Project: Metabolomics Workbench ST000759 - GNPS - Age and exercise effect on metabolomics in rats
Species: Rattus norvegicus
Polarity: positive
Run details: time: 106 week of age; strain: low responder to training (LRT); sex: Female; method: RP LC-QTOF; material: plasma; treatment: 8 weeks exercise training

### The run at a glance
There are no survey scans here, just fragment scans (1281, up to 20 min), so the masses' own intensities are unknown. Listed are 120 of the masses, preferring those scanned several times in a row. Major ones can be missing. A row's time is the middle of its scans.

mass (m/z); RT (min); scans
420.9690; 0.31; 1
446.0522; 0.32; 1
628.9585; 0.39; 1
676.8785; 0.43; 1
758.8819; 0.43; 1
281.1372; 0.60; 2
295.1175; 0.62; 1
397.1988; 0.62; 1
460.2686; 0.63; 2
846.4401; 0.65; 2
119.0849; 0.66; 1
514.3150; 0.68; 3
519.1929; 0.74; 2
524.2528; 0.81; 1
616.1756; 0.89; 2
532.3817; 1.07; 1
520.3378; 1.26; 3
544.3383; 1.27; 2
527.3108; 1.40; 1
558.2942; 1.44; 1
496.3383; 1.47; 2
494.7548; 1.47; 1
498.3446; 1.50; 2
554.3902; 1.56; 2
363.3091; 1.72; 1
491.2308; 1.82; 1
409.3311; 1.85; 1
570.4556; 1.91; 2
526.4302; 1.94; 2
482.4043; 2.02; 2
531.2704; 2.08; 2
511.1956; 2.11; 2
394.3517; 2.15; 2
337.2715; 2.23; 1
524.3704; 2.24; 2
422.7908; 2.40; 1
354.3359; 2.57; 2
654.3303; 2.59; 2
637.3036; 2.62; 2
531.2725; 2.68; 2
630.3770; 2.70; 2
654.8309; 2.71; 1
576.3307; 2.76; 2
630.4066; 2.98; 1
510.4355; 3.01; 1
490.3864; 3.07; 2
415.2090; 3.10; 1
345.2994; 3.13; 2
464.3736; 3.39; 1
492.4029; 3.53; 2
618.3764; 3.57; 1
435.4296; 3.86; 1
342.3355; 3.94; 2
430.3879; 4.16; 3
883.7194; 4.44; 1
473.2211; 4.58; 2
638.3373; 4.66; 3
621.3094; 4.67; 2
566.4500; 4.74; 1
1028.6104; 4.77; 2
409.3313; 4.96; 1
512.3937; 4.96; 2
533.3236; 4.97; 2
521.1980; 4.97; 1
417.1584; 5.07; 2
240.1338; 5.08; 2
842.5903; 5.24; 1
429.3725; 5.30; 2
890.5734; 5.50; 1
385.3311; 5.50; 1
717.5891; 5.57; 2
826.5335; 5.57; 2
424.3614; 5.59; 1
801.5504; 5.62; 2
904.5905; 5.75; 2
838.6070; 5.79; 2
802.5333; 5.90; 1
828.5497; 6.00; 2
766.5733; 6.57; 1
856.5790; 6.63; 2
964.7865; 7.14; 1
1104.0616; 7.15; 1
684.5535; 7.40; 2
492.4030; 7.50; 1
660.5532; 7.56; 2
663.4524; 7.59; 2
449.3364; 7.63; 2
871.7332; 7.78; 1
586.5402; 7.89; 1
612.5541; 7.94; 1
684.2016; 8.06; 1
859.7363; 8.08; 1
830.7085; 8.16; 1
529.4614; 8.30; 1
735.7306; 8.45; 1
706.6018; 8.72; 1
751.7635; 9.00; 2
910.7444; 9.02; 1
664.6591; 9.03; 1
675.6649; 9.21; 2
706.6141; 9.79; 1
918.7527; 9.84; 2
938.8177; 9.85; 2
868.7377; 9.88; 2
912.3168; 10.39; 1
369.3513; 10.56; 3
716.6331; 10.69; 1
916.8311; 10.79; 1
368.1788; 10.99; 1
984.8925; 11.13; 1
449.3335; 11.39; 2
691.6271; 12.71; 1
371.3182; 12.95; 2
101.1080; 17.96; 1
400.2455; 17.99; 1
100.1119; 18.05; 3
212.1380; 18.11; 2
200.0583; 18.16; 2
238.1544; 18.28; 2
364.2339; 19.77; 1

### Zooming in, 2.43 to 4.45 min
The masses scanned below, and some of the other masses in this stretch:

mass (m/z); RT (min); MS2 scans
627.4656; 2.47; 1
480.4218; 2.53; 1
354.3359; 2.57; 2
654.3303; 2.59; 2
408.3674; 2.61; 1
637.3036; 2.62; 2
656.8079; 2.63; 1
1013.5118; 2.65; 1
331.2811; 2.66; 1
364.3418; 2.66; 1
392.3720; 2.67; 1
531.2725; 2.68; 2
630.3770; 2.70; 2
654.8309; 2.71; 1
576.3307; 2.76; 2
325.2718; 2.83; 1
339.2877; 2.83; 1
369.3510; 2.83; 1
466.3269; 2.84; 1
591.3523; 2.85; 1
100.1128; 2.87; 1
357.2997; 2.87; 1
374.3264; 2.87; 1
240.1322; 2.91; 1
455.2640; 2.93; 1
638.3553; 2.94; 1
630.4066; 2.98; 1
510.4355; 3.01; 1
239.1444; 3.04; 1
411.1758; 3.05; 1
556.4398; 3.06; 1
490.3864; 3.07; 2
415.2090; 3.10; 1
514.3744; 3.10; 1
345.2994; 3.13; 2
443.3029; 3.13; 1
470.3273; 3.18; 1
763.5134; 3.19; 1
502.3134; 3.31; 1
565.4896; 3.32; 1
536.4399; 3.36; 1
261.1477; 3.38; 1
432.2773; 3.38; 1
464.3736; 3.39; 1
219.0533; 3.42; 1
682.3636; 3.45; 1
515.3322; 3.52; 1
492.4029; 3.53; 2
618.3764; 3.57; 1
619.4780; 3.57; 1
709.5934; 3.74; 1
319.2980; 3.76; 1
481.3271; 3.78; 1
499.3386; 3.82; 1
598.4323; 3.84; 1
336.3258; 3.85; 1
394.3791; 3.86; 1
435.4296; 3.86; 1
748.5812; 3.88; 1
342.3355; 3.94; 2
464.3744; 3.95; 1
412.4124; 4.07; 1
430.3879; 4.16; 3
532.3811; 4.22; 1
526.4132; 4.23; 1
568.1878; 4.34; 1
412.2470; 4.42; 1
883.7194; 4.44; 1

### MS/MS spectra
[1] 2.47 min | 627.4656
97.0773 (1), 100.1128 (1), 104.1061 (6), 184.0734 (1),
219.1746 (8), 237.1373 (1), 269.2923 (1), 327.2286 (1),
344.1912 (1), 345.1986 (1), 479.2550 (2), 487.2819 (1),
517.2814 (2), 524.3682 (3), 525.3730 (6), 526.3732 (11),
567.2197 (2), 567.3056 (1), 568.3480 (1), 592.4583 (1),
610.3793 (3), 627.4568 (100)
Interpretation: By mass alone: 104.1061 C5H14NO+, 100.1128 C6H14N+.

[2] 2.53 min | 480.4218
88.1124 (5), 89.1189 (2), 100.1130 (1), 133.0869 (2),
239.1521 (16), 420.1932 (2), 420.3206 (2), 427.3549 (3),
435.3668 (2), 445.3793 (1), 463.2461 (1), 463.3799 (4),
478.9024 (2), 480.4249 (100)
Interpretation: Best ion formula, uncertain: C26H58NO6+. A better scan would help confirm this.

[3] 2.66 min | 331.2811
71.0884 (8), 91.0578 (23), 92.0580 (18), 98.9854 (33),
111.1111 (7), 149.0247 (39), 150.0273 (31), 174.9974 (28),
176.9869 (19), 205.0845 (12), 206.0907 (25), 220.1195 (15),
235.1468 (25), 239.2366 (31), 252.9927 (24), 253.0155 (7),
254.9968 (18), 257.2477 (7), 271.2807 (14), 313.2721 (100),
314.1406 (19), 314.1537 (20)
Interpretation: Tentatively the lipid MG 16:0 (C19H38O4, [M+H]+).

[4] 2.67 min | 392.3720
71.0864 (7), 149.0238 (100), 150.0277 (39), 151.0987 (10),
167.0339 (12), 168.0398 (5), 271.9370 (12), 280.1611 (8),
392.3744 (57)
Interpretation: Best ion formula, uncertain: C22H50NO4+. The call may need more than this one scan.

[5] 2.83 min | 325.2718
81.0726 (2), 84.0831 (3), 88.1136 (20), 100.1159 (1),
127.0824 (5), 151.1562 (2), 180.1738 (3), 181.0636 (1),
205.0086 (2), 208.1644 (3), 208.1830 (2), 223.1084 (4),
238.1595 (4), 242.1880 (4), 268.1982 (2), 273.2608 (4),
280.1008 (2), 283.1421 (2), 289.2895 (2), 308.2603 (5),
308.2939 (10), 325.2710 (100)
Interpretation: Unassigned.

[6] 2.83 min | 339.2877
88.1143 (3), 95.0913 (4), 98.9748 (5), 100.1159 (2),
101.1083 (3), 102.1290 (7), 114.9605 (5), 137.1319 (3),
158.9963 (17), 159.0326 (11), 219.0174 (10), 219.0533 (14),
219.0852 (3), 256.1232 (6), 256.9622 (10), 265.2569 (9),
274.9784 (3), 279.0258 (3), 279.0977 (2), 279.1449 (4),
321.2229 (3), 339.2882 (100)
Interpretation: Best ion formula, uncertain: C21H39O3+. A better scan would help confirm this.

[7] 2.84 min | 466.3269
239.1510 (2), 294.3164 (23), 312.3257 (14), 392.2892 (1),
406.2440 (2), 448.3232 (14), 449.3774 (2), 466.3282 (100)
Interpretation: Probably LPE O-18:1, C23H48NO6P, as [M+H]+. A better scan would help confirm this. (p = 0.79).
Peak assignments: 466.3282 = C23H49NO6P+ precursor; 312.3257 = C20H42NO+; 294.3164 = C20H40N+

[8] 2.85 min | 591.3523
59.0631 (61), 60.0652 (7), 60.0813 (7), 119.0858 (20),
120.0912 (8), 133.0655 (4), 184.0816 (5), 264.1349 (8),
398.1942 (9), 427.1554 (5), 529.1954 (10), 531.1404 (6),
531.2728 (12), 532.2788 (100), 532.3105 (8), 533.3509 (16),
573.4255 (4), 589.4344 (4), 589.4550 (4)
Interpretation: Mass differences fit C3H9N to 532.2788. By mass alone: 119.0858 C9H11+, 60.0813 C3H10N+.

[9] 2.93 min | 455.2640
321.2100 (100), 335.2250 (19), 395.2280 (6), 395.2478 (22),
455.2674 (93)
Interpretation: Formula candidates: C25H35N4O4+, score 0.08.

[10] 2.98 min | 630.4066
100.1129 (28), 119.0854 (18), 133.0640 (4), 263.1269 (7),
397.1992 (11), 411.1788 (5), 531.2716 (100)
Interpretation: By mass alone: 119.0854 C9H11+, 100.1129 C6H14N+.

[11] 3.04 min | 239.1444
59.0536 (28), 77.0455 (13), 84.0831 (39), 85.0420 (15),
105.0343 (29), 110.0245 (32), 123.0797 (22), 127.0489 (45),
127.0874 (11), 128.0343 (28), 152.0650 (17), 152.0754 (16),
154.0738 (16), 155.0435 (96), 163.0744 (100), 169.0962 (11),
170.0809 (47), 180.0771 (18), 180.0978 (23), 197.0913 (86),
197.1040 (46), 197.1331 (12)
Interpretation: No annotation.

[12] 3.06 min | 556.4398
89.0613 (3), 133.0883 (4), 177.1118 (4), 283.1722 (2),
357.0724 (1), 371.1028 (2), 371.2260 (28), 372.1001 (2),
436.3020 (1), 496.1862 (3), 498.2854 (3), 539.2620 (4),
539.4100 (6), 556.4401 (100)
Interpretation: Likely formula C28H58O9 ([M+NH4]+, ion C28H62NO9+). A better scan would help confirm this. (p = 0.83).
Peak assignments: 556.4401 = C28H62NO9+ precursor; 371.2260 = C16H35O9+; 177.1118 = C8H17O4+
Candidates for C28H58O9 [M+NH4]+, with the chance of each: Octaethylene glycol monododecyl ether, CCCCCCCCCCCCOCCOCCOCCOCCOCCOCCOCCOCCO: 0.38; CCCCCCOCCOCCOCCOCCOCCOCCOCCOCCOCCCCCC: 0.05; other: 0.57

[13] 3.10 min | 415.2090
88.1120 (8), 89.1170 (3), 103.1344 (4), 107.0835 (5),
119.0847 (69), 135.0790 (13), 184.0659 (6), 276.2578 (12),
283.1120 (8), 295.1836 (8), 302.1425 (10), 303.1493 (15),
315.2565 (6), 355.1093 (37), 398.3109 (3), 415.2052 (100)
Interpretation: Best ion formula, uncertain: C22H32NaO6+.

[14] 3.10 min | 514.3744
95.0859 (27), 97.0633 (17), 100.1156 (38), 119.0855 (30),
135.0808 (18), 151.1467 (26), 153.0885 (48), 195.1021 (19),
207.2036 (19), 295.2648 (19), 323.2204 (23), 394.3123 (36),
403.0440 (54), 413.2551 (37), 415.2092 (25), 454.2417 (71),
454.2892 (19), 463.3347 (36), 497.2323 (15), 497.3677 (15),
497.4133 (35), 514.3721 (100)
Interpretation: By mass alone: 135.0808 C9H11O+, 119.0855 C9H11+, 95.0859 C7H11+.

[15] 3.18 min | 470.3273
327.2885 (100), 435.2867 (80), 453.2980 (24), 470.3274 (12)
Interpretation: Formula candidates: C29H44NO4+, score 0.54. Under C29H44NO4+: assigned ions: 453.2980 C29H41O4+, 435.2867 C29H39O3+, 327.2885 C20H39O3+.

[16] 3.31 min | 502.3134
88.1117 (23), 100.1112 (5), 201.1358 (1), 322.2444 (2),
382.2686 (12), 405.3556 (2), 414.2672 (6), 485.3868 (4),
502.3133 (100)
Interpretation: By mass alone: 100.1112 C6H14N+, 88.1117 C5H14N+.

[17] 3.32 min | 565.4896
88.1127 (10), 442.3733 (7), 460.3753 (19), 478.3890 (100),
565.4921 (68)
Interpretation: By mass alone: 88.1127 C5H14N+. Formula candidates: C34H65N2O4+, score 0.08.

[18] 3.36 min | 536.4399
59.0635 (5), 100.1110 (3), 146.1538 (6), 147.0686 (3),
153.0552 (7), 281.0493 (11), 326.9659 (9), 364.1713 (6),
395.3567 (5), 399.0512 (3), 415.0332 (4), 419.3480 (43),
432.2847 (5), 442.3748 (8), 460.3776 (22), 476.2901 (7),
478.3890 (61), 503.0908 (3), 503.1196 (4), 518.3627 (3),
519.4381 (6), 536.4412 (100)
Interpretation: By mass alone: 153.0552 C8H9O3+, 146.1538 C8H20NO+.

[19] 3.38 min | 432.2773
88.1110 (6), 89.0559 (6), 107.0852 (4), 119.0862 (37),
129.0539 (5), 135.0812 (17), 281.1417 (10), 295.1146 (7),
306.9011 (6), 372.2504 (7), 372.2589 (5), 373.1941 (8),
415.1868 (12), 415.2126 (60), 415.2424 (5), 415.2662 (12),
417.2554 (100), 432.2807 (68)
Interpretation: By mass alone: 135.0812 C9H11O+, 119.0862 C9H11+.

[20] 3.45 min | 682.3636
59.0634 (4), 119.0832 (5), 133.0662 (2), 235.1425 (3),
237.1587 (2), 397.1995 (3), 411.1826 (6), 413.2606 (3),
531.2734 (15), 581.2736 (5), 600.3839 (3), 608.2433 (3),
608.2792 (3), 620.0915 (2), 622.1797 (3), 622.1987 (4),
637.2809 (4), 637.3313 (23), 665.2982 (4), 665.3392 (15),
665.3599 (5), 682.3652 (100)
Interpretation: Mass differences fit NH3 to 665.3392.

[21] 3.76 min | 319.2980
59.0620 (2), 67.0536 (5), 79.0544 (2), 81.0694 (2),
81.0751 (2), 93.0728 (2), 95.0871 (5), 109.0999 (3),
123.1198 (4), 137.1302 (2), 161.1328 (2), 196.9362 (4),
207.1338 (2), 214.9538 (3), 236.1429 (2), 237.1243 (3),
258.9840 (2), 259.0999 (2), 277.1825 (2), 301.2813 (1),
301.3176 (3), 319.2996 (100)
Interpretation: Best ion formula, uncertain: C22H39O+.

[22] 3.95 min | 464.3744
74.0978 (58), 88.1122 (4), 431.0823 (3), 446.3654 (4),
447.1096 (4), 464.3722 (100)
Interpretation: Best ion formula, uncertain: C28H50NO4+. A better scan would help confirm this.

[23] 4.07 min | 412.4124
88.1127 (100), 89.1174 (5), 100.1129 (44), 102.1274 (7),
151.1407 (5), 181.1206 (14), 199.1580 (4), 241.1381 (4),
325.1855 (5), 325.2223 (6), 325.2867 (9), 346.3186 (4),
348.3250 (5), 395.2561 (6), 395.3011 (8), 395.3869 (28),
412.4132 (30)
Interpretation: The ion is C26H54NO2+. A better scan would help confirm this. (p = 0.92).
Peak assignments: 412.4132 = C26H54NO2+ precursor; 395.3869 = C26H51O2+; 102.1274 = C6H16N+; 100.1129 = C6H14N+; 88.1127 = C5H14N+
Candidates for C26H53NO2 [M+H]+, with the chance of each: CCCCCCCCCCCCCCCCCCCC(=O)NCCCCCCO (in silico): 0.15; N-(1-hydroxyhexan-2-yl)icosanamide, CCCCCCCCCCCCCCCCCCCC(=O)NC(CO)CCCC: 0.09; other: 0.76

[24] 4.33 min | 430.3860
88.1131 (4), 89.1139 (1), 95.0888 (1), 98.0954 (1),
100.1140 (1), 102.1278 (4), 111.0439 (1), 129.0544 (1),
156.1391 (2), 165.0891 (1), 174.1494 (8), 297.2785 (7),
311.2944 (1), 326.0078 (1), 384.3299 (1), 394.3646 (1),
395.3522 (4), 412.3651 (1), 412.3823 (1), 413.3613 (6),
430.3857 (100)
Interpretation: Mass differences fit NH3 to 413.3613. Formula candidates: C25H52NO4+, score 0.73. Under C25H52NO4+: fragment formulas: 413.3613 C25H49O4+, 395.3522 C25H47O3+, 311.2944 C20H39O2+, 297.2785 C19H37O2+, 174.1494 C9H20NO2+, 156.1391 C9H18NO+, 129.0544 C6H9O3+, 111.0439 C6H7O2+.

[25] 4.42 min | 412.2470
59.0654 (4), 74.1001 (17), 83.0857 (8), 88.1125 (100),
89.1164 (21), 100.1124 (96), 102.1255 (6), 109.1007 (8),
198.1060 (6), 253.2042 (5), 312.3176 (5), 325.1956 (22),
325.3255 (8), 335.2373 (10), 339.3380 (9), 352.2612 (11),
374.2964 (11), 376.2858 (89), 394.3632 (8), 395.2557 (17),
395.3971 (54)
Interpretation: By mass alone: 109.1007 C8H13+, 100.1124 C6H14N+, 88.1125 C5H14N+, 83.0857 C6H11+.

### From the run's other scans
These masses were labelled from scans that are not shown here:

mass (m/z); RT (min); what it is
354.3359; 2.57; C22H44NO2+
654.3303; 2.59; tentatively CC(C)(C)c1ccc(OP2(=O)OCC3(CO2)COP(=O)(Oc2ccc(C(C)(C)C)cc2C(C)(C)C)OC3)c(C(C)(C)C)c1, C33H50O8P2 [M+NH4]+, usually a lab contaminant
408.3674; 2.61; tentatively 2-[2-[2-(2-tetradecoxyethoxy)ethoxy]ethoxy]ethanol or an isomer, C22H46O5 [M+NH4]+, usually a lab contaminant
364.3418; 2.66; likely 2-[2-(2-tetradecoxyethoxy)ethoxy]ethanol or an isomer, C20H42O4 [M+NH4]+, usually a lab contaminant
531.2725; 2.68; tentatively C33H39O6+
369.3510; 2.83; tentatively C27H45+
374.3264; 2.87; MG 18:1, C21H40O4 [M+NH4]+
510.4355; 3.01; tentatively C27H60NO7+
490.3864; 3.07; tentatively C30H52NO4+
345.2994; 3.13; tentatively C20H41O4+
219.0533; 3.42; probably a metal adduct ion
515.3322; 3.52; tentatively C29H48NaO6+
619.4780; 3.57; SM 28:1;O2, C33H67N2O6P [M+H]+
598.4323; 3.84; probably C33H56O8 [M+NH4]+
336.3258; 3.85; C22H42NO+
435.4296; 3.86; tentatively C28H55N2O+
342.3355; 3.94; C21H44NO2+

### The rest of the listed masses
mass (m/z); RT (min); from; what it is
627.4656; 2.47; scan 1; unknown
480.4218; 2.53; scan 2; tentatively C26H58NO6+
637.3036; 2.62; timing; probably [M+H]+ of the molecule that gives 654.3303 (C33H50O8P2), usually a lab contaminant
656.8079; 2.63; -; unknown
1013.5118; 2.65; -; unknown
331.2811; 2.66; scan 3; tentatively MG 16:0, C19H38O4 [M+H]+
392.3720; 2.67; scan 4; tentatively C22H50NO4+
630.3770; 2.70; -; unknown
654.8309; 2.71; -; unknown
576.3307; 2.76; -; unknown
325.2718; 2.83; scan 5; unknown
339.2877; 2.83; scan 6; tentatively C21H39O3+
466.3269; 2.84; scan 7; likely LPE O-18:1, C23H48NO6P [M+H]+
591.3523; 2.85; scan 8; unknown
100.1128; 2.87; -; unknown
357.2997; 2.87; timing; probably [M+H]+ of the molecule that gives 374.3264 (MG 18:1)
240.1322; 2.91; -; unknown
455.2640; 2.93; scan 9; unknown
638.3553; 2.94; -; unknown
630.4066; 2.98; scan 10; unknown
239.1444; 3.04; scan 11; unknown
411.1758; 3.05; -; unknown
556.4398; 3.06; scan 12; probably C28H58O9 [M+NH4]+
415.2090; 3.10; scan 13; tentatively C22H32NaO6+
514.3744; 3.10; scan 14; unknown
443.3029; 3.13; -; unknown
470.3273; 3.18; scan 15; unknown
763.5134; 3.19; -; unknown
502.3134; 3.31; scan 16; unknown
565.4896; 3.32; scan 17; unknown
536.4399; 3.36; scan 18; unknown
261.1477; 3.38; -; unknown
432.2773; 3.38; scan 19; unknown
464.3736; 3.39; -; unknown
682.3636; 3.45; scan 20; unknown
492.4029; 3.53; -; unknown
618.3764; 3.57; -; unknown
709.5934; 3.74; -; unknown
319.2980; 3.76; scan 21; tentatively C22H39O+
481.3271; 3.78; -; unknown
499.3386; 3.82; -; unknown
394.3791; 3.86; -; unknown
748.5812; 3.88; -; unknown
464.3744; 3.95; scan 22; tentatively C28H50NO4+
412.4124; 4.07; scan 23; probably C26H54NO2+
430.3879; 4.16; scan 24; unknown
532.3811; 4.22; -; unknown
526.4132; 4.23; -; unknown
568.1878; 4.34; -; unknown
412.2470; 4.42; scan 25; unknown
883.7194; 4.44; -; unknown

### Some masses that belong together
- At 2.59 min, 2 masses probably come from one molecule, tentatively CC(C)(C)c1ccc(OP2(=O)OCC3(CO2)COP(=O)(Oc2ccc(C(C)(C)C)cc2C(C)(C)C)OC3)c(C(C)(C)C)c1 (C33H50O8P2), usually a lab contaminant: 654.3303 [M+NH4]+ and 637.3036 [M+H]+.
- At 2.87 min, 2 masses probably come from one molecule, MG 18:1 (C21H40O4): 374.3264 [M+NH4]+ and 357.2997 [M+H]+.